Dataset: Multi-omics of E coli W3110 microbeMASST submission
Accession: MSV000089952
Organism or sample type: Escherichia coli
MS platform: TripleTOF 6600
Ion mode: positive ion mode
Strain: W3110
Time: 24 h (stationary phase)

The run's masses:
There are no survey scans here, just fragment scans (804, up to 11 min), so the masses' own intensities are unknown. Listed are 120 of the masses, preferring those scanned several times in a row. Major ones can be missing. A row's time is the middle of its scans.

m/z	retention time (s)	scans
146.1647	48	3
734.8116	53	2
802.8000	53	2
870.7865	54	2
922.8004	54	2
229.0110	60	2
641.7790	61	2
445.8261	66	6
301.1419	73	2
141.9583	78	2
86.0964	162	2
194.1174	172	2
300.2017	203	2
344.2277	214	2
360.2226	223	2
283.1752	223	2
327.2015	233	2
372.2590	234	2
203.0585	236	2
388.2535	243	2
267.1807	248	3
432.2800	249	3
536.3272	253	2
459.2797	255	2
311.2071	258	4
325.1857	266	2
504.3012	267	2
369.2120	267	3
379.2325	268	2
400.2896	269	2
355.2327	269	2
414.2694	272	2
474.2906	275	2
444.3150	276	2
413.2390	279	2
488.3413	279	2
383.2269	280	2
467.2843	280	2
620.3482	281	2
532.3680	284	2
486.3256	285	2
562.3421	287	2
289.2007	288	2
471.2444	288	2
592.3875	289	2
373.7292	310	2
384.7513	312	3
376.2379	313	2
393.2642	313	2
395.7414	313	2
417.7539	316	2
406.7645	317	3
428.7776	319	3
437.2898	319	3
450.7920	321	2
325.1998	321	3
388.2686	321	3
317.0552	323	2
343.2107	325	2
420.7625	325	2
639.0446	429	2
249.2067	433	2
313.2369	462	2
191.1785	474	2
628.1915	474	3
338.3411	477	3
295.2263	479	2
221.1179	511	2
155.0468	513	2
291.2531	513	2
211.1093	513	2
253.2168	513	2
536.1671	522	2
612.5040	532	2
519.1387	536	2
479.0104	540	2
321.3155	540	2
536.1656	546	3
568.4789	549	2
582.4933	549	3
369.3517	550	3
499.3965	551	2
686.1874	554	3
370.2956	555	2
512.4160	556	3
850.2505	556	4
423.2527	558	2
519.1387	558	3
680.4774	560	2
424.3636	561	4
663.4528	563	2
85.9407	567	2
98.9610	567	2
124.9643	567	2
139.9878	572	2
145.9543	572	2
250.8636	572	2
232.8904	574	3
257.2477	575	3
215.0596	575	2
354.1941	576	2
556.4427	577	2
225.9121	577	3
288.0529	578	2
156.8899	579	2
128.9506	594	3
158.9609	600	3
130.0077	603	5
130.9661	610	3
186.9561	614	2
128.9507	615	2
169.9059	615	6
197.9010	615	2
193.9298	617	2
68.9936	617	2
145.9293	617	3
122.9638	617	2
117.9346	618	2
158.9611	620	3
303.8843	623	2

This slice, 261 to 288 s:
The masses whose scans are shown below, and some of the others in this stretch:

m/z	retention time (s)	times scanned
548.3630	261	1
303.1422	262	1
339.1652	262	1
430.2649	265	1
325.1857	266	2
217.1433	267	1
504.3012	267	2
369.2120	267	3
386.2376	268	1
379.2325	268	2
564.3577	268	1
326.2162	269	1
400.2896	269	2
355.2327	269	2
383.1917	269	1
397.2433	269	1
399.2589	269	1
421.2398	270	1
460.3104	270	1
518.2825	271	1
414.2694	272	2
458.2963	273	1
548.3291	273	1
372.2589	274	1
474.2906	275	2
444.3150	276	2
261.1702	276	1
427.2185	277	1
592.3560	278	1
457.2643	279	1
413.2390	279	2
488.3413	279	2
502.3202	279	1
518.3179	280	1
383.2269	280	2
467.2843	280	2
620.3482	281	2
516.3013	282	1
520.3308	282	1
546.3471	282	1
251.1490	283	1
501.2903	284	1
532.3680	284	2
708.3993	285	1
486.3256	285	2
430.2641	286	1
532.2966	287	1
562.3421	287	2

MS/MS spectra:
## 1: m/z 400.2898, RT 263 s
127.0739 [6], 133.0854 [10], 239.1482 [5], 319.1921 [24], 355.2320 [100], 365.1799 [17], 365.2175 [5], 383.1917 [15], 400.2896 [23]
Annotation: Tentative composition C18H42NO8+. The call may need more than this one scan.
Peaks: 133.0854 = C6H13O3+ | 239.1482 = C10H23O6+ | 355.2320 = C16H35O8+ loss of C2H7N | 400.2896 = C18H42NO8+ (precursor)

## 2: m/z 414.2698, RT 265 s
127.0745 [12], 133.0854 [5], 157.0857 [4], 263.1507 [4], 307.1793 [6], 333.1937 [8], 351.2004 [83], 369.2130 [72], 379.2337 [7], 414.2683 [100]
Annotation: Mass differences fit C2H7N to 369.2130. Ranked ion formulas (unconfirmed): C18H40NO9+, score 0.69. If C18H40NO9+: peaks explained: 379.2337 C18H35O8+, 369.2130 C16H33O9+, 351.2004 C16H31O8+, 157.0857 C8H13O3+, 133.0854 C6H13O3+, 127.0745 C7H11O2+. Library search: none.

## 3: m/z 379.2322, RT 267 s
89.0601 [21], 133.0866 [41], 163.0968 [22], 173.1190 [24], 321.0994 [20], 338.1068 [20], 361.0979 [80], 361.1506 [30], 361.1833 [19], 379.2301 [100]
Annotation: By mass alone: 133.0866 C6H13O3+, 89.0601 C4H9O2+. No formula scored well. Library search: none.

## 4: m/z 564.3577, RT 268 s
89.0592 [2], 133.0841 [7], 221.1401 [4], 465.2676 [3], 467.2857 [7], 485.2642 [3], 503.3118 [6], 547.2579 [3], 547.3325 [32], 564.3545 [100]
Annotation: Likely dodecaethylene glycol, OCCOCCOCCOCCOCCOCCOCCOCCOCCOCCOCCOCCO (C24H50O13, [M+NH4]+).
Possible structures for C24H50O13 [M+NH4]+ (probability): dodecaethylene glycol, OCCOCCOCCOCCOCCOCCOCCOCCOCCOCCOCCOCCO (0.77) | other (0.23)
Peaks: 89.0592 = C4H9O2+ from *CCOCCO | 221.1401 = C13H19NO2+• | 465.2676 = C22H41O10+ | 467.2857 = C22H43O10+ | 547.3325 = C24H51O13+ loss of NH3 | 564.3545 = C24H54NO13+ (precursor)

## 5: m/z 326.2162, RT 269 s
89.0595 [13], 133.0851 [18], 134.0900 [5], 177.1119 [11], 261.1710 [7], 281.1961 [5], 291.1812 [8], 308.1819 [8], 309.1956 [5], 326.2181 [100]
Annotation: Mass differences fit CH3NO to 281.1961. By mass alone: 89.0595 C4H9O2+. Ranked ion formulas (unconfirmed): C14H32NO7+, score 0.30. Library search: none.

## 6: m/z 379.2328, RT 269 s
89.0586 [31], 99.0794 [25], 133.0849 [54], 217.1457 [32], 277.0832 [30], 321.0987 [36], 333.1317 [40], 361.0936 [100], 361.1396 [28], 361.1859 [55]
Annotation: By mass alone: 89.0586 C4H9O2+. No formula scored well. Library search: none.

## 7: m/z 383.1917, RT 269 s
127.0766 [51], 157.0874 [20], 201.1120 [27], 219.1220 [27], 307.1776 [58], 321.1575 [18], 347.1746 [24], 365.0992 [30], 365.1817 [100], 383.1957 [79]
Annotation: Mass differences fit H2O to 365.1817. No formula scored well. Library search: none.

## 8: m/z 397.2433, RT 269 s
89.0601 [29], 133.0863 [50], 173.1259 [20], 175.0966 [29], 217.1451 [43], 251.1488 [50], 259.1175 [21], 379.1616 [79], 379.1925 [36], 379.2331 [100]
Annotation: Mass differences fit H2O to 379.2331. By mass alone: 133.0863 C6H13O3+, 89.0601 C4H9O2+. No formula scored well. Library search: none.

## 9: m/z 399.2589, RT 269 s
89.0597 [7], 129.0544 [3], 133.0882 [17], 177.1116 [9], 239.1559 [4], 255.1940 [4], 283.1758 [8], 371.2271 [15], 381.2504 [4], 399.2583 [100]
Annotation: Likely formula C18H38O9 ([M+H]+, ion C18H39O9+).
Possible structures for C18H38O9 [M+H]+ (probability): OCCOCCOCCOCCCCOCCOCCOCCOCCO (0.21) | OCCOCCOCCOCCCOCCCOCCOCCOCCO (0.17) | 3,6,9,12,15,18,21,24-octaoxahexacosan-1-ol, CCOCCOCCOCCOCCOCCOCCOCCOCCO (0.13) | other (0.49)
Peaks: 89.0597 = C4H9O2+ | 129.0544 = C6H9O3+ | 177.1116 = C8H17O4+ | 255.1940 = C15H27O3+ | 283.1758 = C12H27O7+ | 371.2271 = C16H35O9+ loss of C2H4 | 381.2504 = C18H37O8+ loss of H2O | 399.2583 = C18H39O9+ (precursor)

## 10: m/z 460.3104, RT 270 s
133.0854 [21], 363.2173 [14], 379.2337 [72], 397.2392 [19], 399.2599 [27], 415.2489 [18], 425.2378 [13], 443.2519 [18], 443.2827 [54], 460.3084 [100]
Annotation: Mass differences fit NH3 to 443.2827. No formula scored well. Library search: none.

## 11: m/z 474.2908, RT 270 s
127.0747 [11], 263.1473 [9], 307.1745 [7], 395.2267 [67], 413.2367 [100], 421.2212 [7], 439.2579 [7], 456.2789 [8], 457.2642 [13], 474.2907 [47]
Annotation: Mass differences fit NH3 to 457.2642. No formula scored well. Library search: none.

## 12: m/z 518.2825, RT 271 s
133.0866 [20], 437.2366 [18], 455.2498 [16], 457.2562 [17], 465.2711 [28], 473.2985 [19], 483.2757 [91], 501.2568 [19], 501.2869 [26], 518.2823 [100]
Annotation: Mass differences fit NH3 to 501.2568. By mass alone: 133.0866 C6H13O3+. No formula scored well. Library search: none.

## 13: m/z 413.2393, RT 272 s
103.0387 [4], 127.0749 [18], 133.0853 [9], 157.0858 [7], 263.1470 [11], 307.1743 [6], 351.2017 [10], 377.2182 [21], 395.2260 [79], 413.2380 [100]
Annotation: Tentative composition C18H37O10+.
Peaks: 103.0387 = C4H7O3+ | 127.0749 = C7H11O2+ | 133.0853 = C6H13O3+ | 157.0858 = C8H13O3+ | 263.1470 = C12H23O6+ | 307.1743 = C14H27O7+ | 351.2017 = C16H31O8+ loss of C2H6O2 | 377.2182 = C18H33O8+ loss of 2 H2O | 395.2260 = C18H35O9+ loss of H2O | 413.2380 = C18H37O10+ (precursor)

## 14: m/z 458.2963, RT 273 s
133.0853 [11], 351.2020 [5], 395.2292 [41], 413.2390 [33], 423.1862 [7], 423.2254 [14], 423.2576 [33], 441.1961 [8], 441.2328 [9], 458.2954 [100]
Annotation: Mass differences fit H2O + NH3 to 423.2576, C2H7N to 413.2390. No formula scored well. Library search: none.

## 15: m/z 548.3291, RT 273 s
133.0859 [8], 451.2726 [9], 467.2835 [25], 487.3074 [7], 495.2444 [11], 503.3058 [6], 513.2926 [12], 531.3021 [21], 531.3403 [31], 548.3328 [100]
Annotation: Mass differences fit NH3 to 531.3021, H2O + NH3 to 513.2926, CH3NO to 503.3058. No formula scored well. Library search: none.

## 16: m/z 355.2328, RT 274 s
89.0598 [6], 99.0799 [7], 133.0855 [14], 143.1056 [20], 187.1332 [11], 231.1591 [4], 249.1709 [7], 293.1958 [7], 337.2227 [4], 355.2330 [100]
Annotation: Likely formula C16H34O8 ([M+H]+, ion C16H35O8+). Class: Organooxygen compounds.
Possible structures for C16H34O8 [M+H]+ (probability): CCC(CO)(COCCOCCO)COCCOCCOCCO (in silico) (0.15) | other (0.85)
Peaks: 89.0598 = C4H9O2+ | 99.0799 = C6H11O+ | 133.0855 = C6H13O3+ | 143.1056 = C8H15O2+ | 187.1332 = C10H19O3+ | 249.1709 = C12H25O5+ | 293.1958 = C14H29O6+ loss of C2H6O2 | 337.2227 = C16H33O7+ loss of H2O | 355.2330 = C16H35O8+ (precursor)

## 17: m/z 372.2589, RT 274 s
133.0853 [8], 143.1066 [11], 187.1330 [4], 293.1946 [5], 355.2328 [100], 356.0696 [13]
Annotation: Elutes with scan 16, and the two masses fit one molecule, C16H34O8, as [M+H]+ there and [M+NH4]+ here. The ion is then C16H38NO8+.
Peaks: 133.0853 = C6H13O3+ | 143.1066 = C8H15O2+ | 187.1330 = C10H19O3+ | 293.1946 = C14H29O6+ | 355.2328 = C16H35O8+ loss of NH3

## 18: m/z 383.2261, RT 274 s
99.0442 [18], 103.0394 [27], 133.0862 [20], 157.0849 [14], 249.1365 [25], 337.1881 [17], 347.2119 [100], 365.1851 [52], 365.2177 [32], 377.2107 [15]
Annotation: By mass alone: 103.0394 C4H7O3+. No formula scored well. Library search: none.

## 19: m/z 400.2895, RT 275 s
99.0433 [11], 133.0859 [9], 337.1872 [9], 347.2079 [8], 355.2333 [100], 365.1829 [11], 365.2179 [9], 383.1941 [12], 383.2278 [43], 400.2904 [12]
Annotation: Tentative composition C18H42NO8+. The call may need more than this one scan.
Peaks: 99.0433 = C5H7O2+ | 133.0859 = C6H13O3+ | 355.2333 = C16H35O8+ loss of C2H7N | 400.2904 = C18H42NO8+ (precursor)

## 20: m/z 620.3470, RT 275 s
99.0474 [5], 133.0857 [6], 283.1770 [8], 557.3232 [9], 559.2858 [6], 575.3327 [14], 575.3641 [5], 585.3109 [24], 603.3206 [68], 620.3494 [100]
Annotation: Mass differences fit NH3 to 603.3206, H2O + NH3 to 585.3109. Ranked ion formulas (unconfirmed): C36H47FN3O5+, score 0.10. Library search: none.

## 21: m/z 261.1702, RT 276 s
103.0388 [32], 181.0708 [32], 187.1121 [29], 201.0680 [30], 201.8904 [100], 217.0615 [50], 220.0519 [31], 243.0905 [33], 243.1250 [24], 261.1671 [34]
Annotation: By mass alone: 103.0388 C4H7O3+. No formula scored well. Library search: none.

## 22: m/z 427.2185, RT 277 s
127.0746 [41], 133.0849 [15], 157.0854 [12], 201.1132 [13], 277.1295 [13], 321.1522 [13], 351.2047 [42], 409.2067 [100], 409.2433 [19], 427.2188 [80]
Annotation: Tentative composition C18H35O11+. A better scan would help confirm this.
Possible structures for C18H34O11 [M+H]+ (probability): O=C(O)CCOCCOCCOCCOCCOCCOCCOCCC(=O)O (0.21) | COC(=O)COCCOCCOCCOCCOCCOCCOCC(=O)OC (0.04) | COC(=O)COCCOCCOCCOCCOCCOCCOCCC(=O)O (0.04) | COC(=O)CCOCCOCCOCCOCCOCCOCCOCC(=O)O (0.03) | other (0.68)
Peaks: 127.0746 = C7H11O2+ | 133.0849 = C6H13O3+ | 157.0854 = C8H13O3+ | 201.1132 = C10H17O4+ | 277.1295 = C12H21O7+ | 321.1522 = C14H25O8+ | 409.2067 = C18H33O10+ loss of H2O | 427.2188 = C18H35O11+ (precursor)

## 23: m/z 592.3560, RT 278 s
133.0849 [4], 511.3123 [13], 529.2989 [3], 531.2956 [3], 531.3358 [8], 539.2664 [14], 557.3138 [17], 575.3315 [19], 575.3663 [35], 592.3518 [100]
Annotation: Mass differences fit NH3 to 575.3315. No formula scored well. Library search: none.

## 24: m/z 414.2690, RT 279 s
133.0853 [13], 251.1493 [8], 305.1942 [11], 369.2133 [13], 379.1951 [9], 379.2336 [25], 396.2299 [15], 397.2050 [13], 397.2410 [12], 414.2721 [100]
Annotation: Mass differences fit NH3 to 397.2410, H2O + NH3 to 379.2336. No formula scored well. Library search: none.

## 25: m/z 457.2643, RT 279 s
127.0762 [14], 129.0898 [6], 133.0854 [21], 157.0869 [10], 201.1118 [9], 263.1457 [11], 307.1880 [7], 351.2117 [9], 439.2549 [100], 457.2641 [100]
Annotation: Mass differences fit H2O to 439.2549. By mass alone: 127.0762 C7H11O2+. Ranked ion formulas (unconfirmed): C21H37N4O7+, score 0.13. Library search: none.

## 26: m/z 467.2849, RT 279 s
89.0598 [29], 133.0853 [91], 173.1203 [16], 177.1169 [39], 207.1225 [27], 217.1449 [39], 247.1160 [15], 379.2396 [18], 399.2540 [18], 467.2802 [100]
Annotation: Tentative composition C22H43O10+.
Peaks: 89.0598 = C4H9O2+ | 133.0853 = C6H13O3+ | 207.1225 = C9H19O5+ | 247.1160 = C11H19O6+ | 467.2802 = C22H43O10+ (precursor)

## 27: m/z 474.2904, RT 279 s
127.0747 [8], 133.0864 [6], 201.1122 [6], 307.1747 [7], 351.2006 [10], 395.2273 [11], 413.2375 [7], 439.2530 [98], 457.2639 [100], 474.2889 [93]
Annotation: Mass differences fit NH3 to 457.2639, H2O + NH3 to 439.2530. By mass alone: 133.0864 C6H13O3+. No formula scored well. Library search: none.

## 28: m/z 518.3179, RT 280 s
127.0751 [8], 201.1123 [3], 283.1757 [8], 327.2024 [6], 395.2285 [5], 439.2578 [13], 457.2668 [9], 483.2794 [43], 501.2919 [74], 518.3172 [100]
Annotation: Mass differences fit NH3 to 501.2919, H2O + NH3 to 483.2794. Ranked ion formulas (unconfirmed): C26H45N3NaO6+, score 0.09. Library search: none.

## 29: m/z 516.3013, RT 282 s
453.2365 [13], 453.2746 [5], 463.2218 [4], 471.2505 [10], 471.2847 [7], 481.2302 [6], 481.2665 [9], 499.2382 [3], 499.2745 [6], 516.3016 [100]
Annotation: Tentative composition C22H46NO12+. The call may need more than this one scan.

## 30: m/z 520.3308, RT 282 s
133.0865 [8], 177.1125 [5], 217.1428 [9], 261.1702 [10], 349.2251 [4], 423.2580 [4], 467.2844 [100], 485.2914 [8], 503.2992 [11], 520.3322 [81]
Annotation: [M+NH4]+ of C22H46O12; best candidate, uncertain: undecaethylene glycol, OCCOCCOCCOCCOCCOCCOCCOCCOCCOCCOCCO.
Possible structures for C22H46O12 [M+NH4]+ (probability): undecaethylene glycol, OCCOCCOCCOCCOCCOCCOCCOCCOCCOCCOCCO (0.51) | other (0.49)
Peaks: 133.0865 = C6H13O3+ | 177.1125 = C8H17O4+ | 217.1428 = C11H21O4+ | 261.1702 = C13H25O5+ | 423.2580 = C20H39O9+ | 467.2844 = C22H43O10+ loss of 2 H2O + NH3 | 520.3322 = C22H50NO12+ (precursor)

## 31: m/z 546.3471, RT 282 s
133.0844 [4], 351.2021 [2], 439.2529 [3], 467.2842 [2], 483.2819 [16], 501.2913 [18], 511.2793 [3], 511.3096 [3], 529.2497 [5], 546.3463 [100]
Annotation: Mass differences fit H2O + NH3 to 511.3096, C2H7N to 501.2913. No formula scored well. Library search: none.

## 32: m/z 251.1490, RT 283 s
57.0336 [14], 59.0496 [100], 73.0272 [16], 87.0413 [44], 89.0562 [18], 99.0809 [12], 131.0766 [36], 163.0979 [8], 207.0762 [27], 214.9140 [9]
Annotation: By mass alone: 99.0809 C6H11O+, 73.0272 C3H5O2+, 59.0496 C3H7O+, 57.0336 C3H5O+. No formula scored well. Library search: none.

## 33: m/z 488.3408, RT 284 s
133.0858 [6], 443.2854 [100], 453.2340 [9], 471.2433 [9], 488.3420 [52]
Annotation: Ranked ion formulas (unconfirmed): C26H50NO5S+, score 0.31. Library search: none.

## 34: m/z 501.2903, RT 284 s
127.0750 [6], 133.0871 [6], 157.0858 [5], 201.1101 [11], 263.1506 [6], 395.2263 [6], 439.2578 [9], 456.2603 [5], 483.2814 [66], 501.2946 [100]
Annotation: Mass differences fit H2O to 483.2814. No formula scored well. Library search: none.

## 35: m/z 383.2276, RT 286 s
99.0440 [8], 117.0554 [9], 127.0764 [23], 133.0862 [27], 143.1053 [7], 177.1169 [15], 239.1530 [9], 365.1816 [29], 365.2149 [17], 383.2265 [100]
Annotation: Mass differences fit H2O to 365.2149. By mass alone: 133.0862 C6H13O3+, 127.0764 C7H11O2+, 117.0554 C5H9O3+. No formula scored well. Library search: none.

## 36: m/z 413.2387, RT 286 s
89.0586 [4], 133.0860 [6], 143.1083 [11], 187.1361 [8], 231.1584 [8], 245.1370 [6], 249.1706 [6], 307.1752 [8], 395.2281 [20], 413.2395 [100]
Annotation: Mass differences fit H2O to 395.2281. By mass alone: 89.0586 C4H9O2+. No formula scored well. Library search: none.

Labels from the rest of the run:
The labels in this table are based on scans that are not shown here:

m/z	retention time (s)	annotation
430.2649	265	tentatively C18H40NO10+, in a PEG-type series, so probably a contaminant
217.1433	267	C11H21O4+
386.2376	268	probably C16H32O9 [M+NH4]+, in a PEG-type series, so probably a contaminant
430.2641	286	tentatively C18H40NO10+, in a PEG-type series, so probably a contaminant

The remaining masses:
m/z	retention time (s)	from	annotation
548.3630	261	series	probably an ethoxylated polymer, one of a series with steps of C2H4O
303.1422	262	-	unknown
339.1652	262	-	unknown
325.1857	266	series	probably an ethoxylated polymer, one of a series with steps of C2H4O
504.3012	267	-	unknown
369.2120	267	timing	probably [M+H]+ of the molecule that gives 386.2376 (C16H32O9), in a PEG-type series, so probably a contaminant
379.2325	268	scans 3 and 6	unknown
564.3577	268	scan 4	likely dodecaethylene glycol, C24H50O13 [M+NH4]+, usually a lab contaminant
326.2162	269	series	probably an ethoxylated polymer, one of a series with steps of C2H4O
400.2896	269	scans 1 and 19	tentatively C18H42NO8+, in a PEG-type series, so probably a contaminant
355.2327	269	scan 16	probably C16H34O8 [M+H]+, in a PEG-type series, so probably a contaminant
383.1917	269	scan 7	unknown
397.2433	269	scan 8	unknown
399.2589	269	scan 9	probably C18H38O9 [M+H]+, in a PEG-type series, so probably a contaminant
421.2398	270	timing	probably [M+Na]+ of the molecule that gives 399.2589 (C18H38O9), in a PEG-type series, so probably a contaminant
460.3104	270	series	probably an ethoxylated polymer, one of a series with steps of C2H4O
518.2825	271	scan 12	unknown
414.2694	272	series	probably an ethoxylated polymer, one of a series with steps of C2H4O
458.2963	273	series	probably an ethoxylated polymer, one of a series with steps of C2H4O
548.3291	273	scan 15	unknown
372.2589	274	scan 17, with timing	probably [M+NH4]+ of the molecule that gives 355.2327 (C16H34O8), in a PEG-type series, so probably a contaminant
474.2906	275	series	probably an ethoxylated polymer, one of a series with steps of C2H4O
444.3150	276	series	probably an ethoxylated polymer, one of a series with steps of C2H4O
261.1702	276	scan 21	unknown
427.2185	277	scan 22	tentatively C18H35O11+
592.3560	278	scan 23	unknown
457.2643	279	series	probably an ethoxylated polymer, one of a series with steps of C2H4O
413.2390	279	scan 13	tentatively C18H37O10+, in a PEG-type series, so probably a contaminant
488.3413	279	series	probably an ethoxylated polymer, one of a series with steps of C2H4O
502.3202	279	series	probably an ethoxylated polymer, one of a series with steps of C2H4O
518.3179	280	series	probably an ethoxylated polymer, one of a series with steps of C2H4O
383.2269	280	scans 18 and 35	unknown
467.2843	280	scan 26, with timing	probably [M+H-2H2O]+ of the molecule that gives 520.3308 (tentatively undecaethylene glycol), usually a lab contaminant
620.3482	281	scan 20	unknown
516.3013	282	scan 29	tentatively C22H46NO12+
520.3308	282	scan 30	tentatively undecaethylene glycol, C22H46O12 [M+NH4]+, usually a lab contaminant
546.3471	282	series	probably an ethoxylated polymer, one of a series with steps of C2H4O
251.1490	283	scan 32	unknown
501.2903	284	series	probably an ethoxylated polymer, one of a series with steps of C2H4O
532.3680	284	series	probably an ethoxylated polymer, one of a series with steps of C2H4O
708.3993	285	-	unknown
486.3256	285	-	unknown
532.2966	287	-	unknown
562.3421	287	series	probably an ethoxylated polymer, one of a series with steps of C2H4O

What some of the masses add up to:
- At 268 s, 2 masses probably come from one molecule, C16H32O9, in a PEG-type series, so probably a contaminant: 386.2376 [M+NH4]+ and 369.2120 [M+H]+.
- At 269 s, 2 masses probably come from one molecule, C16H34O8, in a PEG-type series, so probably a contaminant: 355.2327 [M+H]+ and 372.2589 [M+NH4]+.
- At 269 s, 2 masses probably come from one molecule, C18H38O9, in a PEG-type series, so probably a contaminant: 399.2589 [M+H]+ and 421.2398 [M+Na]+.
- At 282 s, 2 masses probably come from one molecule, tentatively undecaethylene glycol (C22H46O12), usually a lab contaminant: 520.3308 [M+NH4]+ and 467.2843 [M+H-2H2O]+.